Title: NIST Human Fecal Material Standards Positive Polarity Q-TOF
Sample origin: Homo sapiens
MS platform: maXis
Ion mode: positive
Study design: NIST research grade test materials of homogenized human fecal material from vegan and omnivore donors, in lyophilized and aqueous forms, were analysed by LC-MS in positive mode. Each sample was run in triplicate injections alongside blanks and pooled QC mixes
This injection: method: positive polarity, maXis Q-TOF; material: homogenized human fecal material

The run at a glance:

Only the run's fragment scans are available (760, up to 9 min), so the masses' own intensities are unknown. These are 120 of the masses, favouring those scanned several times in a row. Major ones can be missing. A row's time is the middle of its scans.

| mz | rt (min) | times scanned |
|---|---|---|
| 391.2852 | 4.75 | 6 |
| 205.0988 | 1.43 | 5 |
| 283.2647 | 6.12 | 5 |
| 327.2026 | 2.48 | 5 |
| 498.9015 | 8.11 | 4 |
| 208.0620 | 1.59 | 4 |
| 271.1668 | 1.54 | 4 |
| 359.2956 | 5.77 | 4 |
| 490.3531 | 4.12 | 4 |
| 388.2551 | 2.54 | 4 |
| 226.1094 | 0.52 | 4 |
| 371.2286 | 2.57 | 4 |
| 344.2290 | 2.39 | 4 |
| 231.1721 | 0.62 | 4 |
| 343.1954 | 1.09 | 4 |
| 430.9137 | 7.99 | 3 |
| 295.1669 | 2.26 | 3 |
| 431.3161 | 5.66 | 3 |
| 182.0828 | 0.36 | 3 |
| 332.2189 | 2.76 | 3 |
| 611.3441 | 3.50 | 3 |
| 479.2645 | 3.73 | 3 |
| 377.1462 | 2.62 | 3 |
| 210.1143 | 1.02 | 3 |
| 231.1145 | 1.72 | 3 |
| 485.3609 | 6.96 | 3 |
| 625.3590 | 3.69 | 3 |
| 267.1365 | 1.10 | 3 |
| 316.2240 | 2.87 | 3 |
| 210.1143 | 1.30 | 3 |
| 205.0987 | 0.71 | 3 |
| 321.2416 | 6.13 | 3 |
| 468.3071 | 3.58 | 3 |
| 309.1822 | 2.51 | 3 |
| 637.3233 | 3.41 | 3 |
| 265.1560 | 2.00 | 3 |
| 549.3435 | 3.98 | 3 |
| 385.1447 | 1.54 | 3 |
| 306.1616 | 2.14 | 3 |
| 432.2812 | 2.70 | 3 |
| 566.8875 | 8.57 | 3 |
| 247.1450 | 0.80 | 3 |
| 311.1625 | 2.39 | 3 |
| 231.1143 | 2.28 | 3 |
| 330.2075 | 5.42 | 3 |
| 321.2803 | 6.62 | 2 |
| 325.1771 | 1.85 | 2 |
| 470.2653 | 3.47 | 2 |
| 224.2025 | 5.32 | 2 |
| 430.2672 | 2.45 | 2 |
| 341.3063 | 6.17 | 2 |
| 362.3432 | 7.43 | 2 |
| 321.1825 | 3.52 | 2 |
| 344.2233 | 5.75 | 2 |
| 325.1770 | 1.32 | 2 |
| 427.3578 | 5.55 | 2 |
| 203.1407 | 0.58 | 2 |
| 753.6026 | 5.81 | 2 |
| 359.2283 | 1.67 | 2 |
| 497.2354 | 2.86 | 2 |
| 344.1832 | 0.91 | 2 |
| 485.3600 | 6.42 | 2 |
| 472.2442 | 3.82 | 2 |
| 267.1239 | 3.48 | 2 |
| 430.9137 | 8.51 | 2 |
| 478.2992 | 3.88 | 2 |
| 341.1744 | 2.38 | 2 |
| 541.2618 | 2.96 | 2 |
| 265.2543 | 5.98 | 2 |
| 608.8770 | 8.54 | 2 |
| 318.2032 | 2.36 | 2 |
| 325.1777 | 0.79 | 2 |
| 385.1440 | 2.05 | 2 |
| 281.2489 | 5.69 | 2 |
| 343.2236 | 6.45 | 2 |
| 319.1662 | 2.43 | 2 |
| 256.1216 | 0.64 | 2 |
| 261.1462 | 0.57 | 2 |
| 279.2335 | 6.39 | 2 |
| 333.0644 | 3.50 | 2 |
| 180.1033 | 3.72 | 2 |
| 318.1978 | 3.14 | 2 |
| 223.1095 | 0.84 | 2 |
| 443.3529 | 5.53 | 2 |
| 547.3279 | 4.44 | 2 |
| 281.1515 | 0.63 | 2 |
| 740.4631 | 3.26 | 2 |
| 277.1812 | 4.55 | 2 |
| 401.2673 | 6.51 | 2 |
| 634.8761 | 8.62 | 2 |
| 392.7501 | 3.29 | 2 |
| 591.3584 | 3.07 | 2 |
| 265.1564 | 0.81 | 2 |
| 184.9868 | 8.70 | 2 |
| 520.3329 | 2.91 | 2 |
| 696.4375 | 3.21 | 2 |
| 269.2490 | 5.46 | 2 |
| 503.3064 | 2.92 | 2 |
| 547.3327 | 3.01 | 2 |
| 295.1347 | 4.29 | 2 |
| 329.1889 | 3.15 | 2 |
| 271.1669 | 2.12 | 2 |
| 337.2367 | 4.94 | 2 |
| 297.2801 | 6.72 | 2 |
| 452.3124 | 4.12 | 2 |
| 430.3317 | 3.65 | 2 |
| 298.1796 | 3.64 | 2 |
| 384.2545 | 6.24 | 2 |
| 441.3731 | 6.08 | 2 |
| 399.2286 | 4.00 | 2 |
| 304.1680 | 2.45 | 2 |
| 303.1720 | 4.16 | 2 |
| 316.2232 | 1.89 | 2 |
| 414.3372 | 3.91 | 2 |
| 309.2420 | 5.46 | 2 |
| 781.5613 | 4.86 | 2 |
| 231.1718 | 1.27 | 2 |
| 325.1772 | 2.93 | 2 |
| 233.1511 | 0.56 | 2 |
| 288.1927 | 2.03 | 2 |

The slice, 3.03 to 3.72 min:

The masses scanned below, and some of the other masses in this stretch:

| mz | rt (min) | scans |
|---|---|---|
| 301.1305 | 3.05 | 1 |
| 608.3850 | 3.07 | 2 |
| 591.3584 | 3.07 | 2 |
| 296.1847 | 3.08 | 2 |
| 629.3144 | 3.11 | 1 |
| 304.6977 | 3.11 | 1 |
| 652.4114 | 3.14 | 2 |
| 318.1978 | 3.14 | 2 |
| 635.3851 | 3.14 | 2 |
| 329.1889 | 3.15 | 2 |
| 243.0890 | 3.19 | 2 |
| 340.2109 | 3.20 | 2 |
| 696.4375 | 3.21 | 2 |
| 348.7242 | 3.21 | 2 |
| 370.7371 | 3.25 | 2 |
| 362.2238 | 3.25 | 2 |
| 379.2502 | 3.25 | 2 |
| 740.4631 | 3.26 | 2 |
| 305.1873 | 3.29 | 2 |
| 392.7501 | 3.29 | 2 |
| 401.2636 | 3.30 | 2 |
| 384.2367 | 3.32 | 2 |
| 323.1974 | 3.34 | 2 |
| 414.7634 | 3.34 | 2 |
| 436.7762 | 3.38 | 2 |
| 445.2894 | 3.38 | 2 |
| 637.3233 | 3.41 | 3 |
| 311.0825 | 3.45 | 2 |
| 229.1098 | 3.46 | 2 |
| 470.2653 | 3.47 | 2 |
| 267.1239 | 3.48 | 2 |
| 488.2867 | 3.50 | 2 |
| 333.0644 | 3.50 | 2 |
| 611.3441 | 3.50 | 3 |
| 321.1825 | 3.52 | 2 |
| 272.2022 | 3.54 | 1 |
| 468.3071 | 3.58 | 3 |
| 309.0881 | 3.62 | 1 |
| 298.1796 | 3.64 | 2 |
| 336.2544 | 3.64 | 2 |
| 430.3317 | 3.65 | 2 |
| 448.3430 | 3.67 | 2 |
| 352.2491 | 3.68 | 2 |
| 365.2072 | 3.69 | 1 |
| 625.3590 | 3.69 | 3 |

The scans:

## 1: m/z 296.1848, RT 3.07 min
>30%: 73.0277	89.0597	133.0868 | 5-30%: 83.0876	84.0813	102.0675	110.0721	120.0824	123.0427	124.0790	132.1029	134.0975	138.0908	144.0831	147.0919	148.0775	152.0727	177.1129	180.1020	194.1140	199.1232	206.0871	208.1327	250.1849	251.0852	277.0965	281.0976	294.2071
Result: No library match. Ranked ion formulas (unconfirmed): C16H26NO4+ 0.23. Small ions: 89.0597 C4H9O2+, 84.0813 C5H10N+, 83.0876 C6H11+, 73.0277 C3H5O2+.

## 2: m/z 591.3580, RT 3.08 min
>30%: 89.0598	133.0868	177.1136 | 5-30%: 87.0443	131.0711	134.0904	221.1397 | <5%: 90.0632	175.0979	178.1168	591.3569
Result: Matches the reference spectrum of HO-PEG13-OH. Formula C26H54O14, ion [M+H]+, structure OCCOCCOCCOCCOCCOCCOCCOCCOCCOCCOCCOCCOCCO.
Peak assignments:
  87.0443 C4H7O2+
  89.0598 C4H9O2+
  131.0711 C6H11O3+
  133.0868 C6H13O3+
  175.0979 C8H15O4+
  177.1136 C8H17O4+
  221.1397 C10H21O5+
  591.3569 precursor

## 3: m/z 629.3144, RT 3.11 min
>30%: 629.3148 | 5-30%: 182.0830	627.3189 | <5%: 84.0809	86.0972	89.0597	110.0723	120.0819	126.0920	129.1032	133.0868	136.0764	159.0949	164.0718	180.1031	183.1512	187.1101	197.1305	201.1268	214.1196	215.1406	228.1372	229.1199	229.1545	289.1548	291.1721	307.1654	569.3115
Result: Elutes with scan 2, and the two masses fit one molecule, C26H54O14, as [M+H]+ there and [M+K]+ here. So this ion is probably C26H54KO14+.

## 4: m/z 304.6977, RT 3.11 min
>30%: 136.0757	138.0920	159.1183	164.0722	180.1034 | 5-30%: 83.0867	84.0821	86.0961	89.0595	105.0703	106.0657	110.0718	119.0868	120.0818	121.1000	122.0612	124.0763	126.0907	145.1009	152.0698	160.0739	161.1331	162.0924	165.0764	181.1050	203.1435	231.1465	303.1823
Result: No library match. No confident formula. Small ions: 89.0595 C4H9O2+, 86.0961 C5H12N+, 84.0821 C5H10N+, 83.0867 C6H11+.

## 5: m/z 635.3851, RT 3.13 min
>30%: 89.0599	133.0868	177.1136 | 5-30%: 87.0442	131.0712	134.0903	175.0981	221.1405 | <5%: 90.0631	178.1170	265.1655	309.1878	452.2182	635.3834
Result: [M+H]+ of C28H58O15, probably HO-PEG14-OH, OCCOCCOCCOCCOCCOCCOCCOCCOCCOCCOCCOCCOCCOCCO. (p = 0.81). Likely class: Organooxygen compounds.
Peak assignments:
  87.0442 C4H7O2+
  89.0599 C4H9O2+
  131.0712 C6H11O3+
  133.0868 C6H13O3+
  175.0981 C8H15O4+
  177.1136 C8H17O4+
  221.1405 C10H21O5+
  635.3834 precursor
Candidates for C28H58O15 [M+H]+, with the chance of each:
  HO-PEG14-OH, OCCOCCOCCOCCOCCOCCOCCOCCOCCOCCOCCOCCOCCOCCO: 0.81
  other: 0.19

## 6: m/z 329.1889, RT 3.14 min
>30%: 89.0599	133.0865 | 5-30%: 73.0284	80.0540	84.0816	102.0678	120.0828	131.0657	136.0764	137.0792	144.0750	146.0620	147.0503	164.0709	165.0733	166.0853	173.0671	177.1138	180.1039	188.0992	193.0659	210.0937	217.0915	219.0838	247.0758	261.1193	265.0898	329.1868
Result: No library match. No confident formula. Small ions: 89.0599 C4H9O2+, 84.0816 C5H10N+, 73.0284 C3H5O2+.

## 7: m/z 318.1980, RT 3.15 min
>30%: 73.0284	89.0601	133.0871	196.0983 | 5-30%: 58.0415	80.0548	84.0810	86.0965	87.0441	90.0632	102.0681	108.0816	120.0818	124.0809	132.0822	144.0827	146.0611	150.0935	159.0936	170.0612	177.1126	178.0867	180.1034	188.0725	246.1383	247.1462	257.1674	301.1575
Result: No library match. No confident formula. Small ions: 120.0818 C8H10N+, 89.0601 C4H9O2+, 87.0441 C4H7O2+, 86.0965 C5H12N+, 84.0810 C5H10N+, 73.0284 C3H5O2+.

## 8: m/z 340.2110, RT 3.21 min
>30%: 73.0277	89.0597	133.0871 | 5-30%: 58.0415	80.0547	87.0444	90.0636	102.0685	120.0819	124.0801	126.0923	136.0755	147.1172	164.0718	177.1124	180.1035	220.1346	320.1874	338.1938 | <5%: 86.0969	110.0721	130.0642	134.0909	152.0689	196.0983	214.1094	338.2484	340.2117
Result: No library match. Ranked ion formulas (unconfirmed): C18H30NO5+ 0.09. Small ions: 120.0819 C8H10N+, 89.0597 C4H9O2+, 87.0444 C4H7O2+, 73.0277 C3H5O2+.

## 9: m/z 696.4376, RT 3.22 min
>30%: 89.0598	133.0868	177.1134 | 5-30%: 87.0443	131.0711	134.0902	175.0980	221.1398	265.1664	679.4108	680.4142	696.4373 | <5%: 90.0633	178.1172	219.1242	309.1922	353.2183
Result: [M+NH4]+ of C30H62O16, probably HO-PEG15-OH, OCCOCCOCCOCCOCCOCCOCCOCCOCCOCCOCCOCCOCCOCCOCCO. (p = 0.76). Likely class: Organooxygen compounds.
Peak assignments:
  87.0443 C4H7O2+
  89.0598 C4H9O2+
  131.0711 C6H11O3+
  133.0868 C6H13O3+
  175.0980 C8H15O4+
  177.1134 C8H17O4+
  221.1398 C10H21O5+
  265.1664 C12H25O6+
  679.4108 C30H63O16+ (loss of NH3)
  696.4373 precursor
Candidates for C30H62O16 [M+NH4]+, with the chance of each:
  HO-PEG15-OH, OCCOCCOCCOCCOCCOCCOCCOCCOCCOCCOCCOCCOCCOCCOCCO: 0.76
  other: 0.24

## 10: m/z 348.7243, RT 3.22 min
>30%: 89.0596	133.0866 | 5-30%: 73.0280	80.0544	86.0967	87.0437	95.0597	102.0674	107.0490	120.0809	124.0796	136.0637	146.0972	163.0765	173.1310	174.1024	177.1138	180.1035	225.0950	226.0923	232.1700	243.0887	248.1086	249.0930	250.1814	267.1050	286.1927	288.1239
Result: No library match. No confident formula. Small ions: 89.0596 C4H9O2+, 87.0437 C4H7O2+, 86.0967 C5H12N+, 73.0280 C3H5O2+.

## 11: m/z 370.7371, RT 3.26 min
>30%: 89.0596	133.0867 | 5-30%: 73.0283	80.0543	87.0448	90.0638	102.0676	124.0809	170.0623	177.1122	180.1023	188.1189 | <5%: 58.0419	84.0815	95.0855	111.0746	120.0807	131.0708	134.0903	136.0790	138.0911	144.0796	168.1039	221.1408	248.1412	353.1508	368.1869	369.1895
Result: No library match. No confident formula. Small ions: 89.0596 C4H9O2+, 87.0448 C4H7O2+, 73.0283 C3H5O2+.

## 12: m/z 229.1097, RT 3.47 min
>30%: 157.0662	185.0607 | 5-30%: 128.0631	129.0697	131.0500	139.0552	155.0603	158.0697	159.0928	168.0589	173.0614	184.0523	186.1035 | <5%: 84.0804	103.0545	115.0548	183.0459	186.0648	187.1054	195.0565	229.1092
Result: Likely formula C12H12N4O ([M+H]+, ion C12H13N4O+). A better scan would help confirm this. (p = 0.88).
Peak assignments:
  103.0545 C8H7+
  129.0697 C10H9+
  131.0500 C9H7O+ (loss of C3H6N4)
  155.0603 C10H7N2+ (loss of C2H6N2O)
  159.0928 C10H11N2+ (loss of C2H2N2O)
  184.0523 C10H6N3O+ (loss of C2H7N)
  186.1035 C11H12N3+ (loss of HNCO)
  229.1092 precursor

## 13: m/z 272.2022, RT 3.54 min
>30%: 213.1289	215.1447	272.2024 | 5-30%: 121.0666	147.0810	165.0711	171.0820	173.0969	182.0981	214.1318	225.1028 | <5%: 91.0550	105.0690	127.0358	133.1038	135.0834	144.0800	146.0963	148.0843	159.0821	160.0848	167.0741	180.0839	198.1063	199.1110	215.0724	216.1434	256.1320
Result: Ion formula C18H26NO+; adduct and structure open. (p = 1.00). Likely class: Morphinans.
Peak assignments:
  91.0550 C7H7+
  105.0690 C8H9+
  121.0666 C8H9O+
  144.0800 C10H10N+
  146.0963 C10H12N+
  147.0810 C10H11O+
  159.0821 C11H11O+
  171.0820 C12H11O+
  173.0969 C12H13O+ (loss of C6H13N)
  199.1110 C14H15O+ (loss of C4H11N)
  213.1289 C15H17O+ (loss of C3H9N)
  215.1447 C15H19O+ (loss of C3H7N)
  272.2024 precursor

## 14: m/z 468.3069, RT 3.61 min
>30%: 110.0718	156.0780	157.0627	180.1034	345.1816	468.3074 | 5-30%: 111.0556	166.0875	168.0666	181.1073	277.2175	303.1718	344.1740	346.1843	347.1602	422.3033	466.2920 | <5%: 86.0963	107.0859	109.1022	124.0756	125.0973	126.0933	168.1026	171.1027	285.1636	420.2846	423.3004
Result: Best ion formula, uncertain: C24H42N3O6+. (p = 0.77).
Peak assignments:
  110.0718 C5H8N3+
  111.0556 C5H7N2O+
  124.0756 C7H10NO+
  156.0780 C6H10N3O2+
  157.0627 C6H9N2O3+
  166.0875 C9H12NO2+
  168.0666 C8H10NO3+
  180.1034 C10H14NO2+
  277.2175 C18H29O2+
  422.3033 C23H40N3O4+ (loss of CH2O2)
  468.3074 precursor

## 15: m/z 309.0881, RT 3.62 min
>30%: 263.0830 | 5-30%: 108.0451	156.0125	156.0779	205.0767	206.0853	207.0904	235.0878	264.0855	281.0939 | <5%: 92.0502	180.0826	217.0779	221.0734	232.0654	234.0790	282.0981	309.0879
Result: [M+H]+ of C17H12N2O4, probably Flazin, O=C(O)c1cc2c([nH]c3ccccc32)c(-c2ccc(CO)o2)n1. (p = 0.80). Likely class: Harmala alkaloids.
Peak assignments:
  108.0451 C6H6NO+
  205.0767 C14H9N2+
  235.0878 C15H11N2O+ (loss of C2H2O3)
  263.0830 C16H11N2O2+ (loss of CH2O2)
  281.0939 C16H13N2O3+ (loss of CO)
  309.0879 precursor
Candidates for C17H12N2O4 [M+H]+, with the chance of each:
  Flazin, O=C(O)c1cc2c([nH]c3ccccc32)c(-c2ccc(CO)o2)n1: 0.80
  other: 0.20

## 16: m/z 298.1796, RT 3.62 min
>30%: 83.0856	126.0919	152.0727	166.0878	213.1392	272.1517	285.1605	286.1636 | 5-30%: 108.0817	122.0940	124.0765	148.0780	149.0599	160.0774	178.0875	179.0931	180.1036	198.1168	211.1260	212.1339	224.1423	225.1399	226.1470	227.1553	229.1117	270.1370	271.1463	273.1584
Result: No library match. No confident formula. Small ions: 108.0817 C7H10N+, 83.0856 C6H11+.

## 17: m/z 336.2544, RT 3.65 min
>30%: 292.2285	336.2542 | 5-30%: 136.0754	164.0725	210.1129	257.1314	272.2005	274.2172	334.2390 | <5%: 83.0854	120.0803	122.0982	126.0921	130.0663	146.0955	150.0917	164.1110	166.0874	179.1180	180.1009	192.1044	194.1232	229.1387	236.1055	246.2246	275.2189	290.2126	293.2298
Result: Best ion formula, uncertain: C20H34NO3+. (p = 0.56).
Peak assignments:
  83.0854 C6H11+
  120.0803 C8H10N+
  122.0982 C8H12N+
  126.0921 C7H12NO+
  130.0663 C9H8N+
  136.0754 C8H10NO+
  150.0917 C9H12NO+
  164.0725 C9H10NO2+
  166.0874 C9H12NO2+
  192.1044 C11H14NO2+
  210.1129 C11H16NO3+
  246.2246 C17H28N+ (loss of C3H6O3)
  272.2005 C18H26NO+
  274.2172 C18H28NO+ (loss of C2H6O2)
  290.2126 C18H28NO2+ (loss of C2H6O)
  292.2285 C18H30NO2+ (loss of C2H4O)
  336.2542 precursor

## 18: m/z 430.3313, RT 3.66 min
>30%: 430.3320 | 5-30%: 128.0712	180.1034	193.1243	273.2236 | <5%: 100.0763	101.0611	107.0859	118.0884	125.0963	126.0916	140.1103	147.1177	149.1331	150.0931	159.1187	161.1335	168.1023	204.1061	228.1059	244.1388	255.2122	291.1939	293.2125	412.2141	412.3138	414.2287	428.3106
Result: Ion formula C27H44NO3+; adduct and structure open. A better scan would help confirm this. (p = 0.95).
Peak assignments:
  100.0763 C5H10NO+
  101.0611 C5H9O2+
  107.0859 C8H11+
  118.0884 C5H12NO2+
  125.0963 C8H13O+
  126.0916 C7H12NO+
  128.0712 C6H10NO2+
  147.1177 C11H15+
  149.1331 C11H17+
  150.0931 C9H12NO+
  159.1187 C12H15+
  161.1335 C12H17+
  168.1023 C9H14NO2+
  180.1034 C10H14NO2+
  193.1243 C12H17O2+
  255.2122 C19H27+
  273.2236 C19H29O+
  291.1939 C18H27O3+
  293.2125 C18H29O3+
  430.3320 precursor

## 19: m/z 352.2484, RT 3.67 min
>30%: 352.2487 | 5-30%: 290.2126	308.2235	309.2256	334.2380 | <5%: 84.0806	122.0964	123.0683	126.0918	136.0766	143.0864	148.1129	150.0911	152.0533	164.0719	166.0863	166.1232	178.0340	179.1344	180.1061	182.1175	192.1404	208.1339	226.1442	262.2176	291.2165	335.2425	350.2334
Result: Likely formula C20H33NO4 ([M+H]+, ion C20H34NO4+). (p = 0.85).
Peak assignments:
  84.0806 C5H10N+
  122.0964 C8H12N+
  126.0918 C7H12NO+
  136.0766 C8H10NO+
  143.0864 C11H11+
  148.1129 C10H14N+
  150.0911 C9H12NO+
  164.0719 C9H10NO2+
  166.0863 C9H12NO2+
  166.1232 C10H16NO+
  182.1175 C10H16NO2+
  192.1404 C12H18NO+
  208.1339 C12H18NO2+
  226.1442 C12H20NO3+
  262.2176 C17H28NO+ (loss of C3H6O3)
  290.2126 C18H28NO2+ (loss of C2H6O2)
  308.2235 C18H30NO3+ (loss of C2H4O)
  334.2380 C20H32NO3+ (loss of H2O)
  352.2487 precursor

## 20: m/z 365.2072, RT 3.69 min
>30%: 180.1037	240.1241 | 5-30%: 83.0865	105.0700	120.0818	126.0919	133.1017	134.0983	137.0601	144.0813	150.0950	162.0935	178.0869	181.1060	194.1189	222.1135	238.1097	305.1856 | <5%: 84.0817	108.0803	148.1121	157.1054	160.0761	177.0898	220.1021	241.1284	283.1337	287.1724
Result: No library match. No confident formula. Small ions: 120.0818 C8H10N+, 83.0865 C6H11+.

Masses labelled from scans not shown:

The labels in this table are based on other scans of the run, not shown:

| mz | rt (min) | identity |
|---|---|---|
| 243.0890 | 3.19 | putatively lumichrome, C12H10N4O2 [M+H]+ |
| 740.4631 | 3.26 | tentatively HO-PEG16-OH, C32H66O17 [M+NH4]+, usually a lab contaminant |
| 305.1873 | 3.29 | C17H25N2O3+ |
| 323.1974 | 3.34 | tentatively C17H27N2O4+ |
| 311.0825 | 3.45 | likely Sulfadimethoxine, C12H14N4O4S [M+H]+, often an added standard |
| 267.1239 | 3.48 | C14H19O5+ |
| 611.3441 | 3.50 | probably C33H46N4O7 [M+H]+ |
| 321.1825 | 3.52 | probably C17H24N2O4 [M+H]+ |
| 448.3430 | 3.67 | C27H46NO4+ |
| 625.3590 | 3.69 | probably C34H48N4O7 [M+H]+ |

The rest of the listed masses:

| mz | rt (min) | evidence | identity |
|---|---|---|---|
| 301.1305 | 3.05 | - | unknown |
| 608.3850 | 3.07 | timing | probably [M+NH4]+ of the molecule that gives 591.3584 (putatively HO-PEG13-OH), usually a lab contaminant |
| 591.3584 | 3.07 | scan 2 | putatively HO-PEG13-OH, C26H54O14 [M+H]+, usually a lab contaminant |
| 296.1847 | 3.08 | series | probably a PEG-type polymer or detergent, one of a series 44.026 Da apart in neutral mass |
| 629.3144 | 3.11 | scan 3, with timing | probably [M+K]+ of the molecule that gives 591.3584 (putatively HO-PEG13-OH), usually a lab contaminant |
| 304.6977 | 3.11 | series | probably a PEG-type polymer or detergent, one of a series 44.026 Da apart in neutral mass |
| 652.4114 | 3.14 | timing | probably [M+NH4]+ of the molecule that gives 635.3851 (likely HO-PEG14-OH), usually a lab contaminant |
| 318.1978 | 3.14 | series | probably a PEG-type polymer or detergent, one of a series 44.026 Da apart in neutral mass |
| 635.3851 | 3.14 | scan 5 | likely HO-PEG14-OH, C28H58O15 [M+H]+, usually a lab contaminant |
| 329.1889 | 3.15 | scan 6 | unknown |
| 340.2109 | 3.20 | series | probably a PEG-type polymer or detergent, one of a series 44.026 Da apart in neutral mass |
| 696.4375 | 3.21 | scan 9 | likely HO-PEG15-OH, C30H62O16 [M+NH4]+, usually a lab contaminant |
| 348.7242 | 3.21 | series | probably a PEG-type polymer or detergent, one of a series 44.026 Da apart in neutral mass |
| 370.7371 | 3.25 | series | probably a PEG-type polymer or detergent, one of a series 44.026 Da apart in neutral mass |
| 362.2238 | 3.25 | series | probably a PEG-type polymer or detergent, one of a series 44.026 Da apart in neutral mass |
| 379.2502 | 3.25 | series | probably a PEG-type polymer or detergent, one of a series 44.026 Da apart in neutral mass |
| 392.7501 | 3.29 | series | probably a PEG-type polymer or detergent, one of a series 44.026 Da apart in neutral mass |
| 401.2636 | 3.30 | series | probably a PEG-type polymer or detergent, one of a series 44.026 Da apart in neutral mass |
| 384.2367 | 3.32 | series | probably a PEG-type polymer or detergent, one of a series 44.026 Da apart in neutral mass |
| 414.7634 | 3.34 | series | probably a PEG-type polymer or detergent, one of a series 44.026 Da apart in neutral mass |
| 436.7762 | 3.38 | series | probably a PEG-type polymer or detergent, one of a series 44.026 Da apart in neutral mass |
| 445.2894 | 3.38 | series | probably a PEG-type polymer or detergent, one of a series 44.026 Da apart in neutral mass |
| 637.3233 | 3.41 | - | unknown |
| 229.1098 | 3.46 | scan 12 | probably C12H12N4O [M+H]+ |
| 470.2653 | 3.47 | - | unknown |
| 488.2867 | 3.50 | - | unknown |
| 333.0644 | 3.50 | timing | probably [M+Na]+ of the molecule that gives 311.0825 (likely Sulfadimethoxine), often an added standard |
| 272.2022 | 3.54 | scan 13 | C18H26NO+ |
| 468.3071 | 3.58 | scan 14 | tentatively C24H42N3O6+ |
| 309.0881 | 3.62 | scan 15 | likely Flazin, C17H12N2O4 [M+H]+ |
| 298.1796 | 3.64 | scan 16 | unknown |
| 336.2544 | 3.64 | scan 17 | tentatively C20H34NO3+ |
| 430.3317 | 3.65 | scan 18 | probably C27H44NO3+ |
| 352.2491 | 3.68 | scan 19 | probably C20H33NO4 [M+H]+ |
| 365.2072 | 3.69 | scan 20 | unknown |

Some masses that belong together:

- At 3.07 min, 3 masses probably come from one molecule, putatively HO-PEG13-OH (C26H54O14), usually a lab contaminant: 591.3584 [M+H]+, 608.3850 [M+NH4]+ and 629.3144 [M+K]+.
- At 3.14 min, 2 masses probably come from one molecule, likely HO-PEG14-OH (C28H58O15), usually a lab contaminant: 635.3851 [M+H]+ and 652.4114 [M+NH4]+.
- At 3.45 min, 2 masses probably come from one molecule, likely Sulfadimethoxine (C12H14N4O4S), often an added standard: 311.0825 [M+H]+ and 333.0644 [M+Na]+.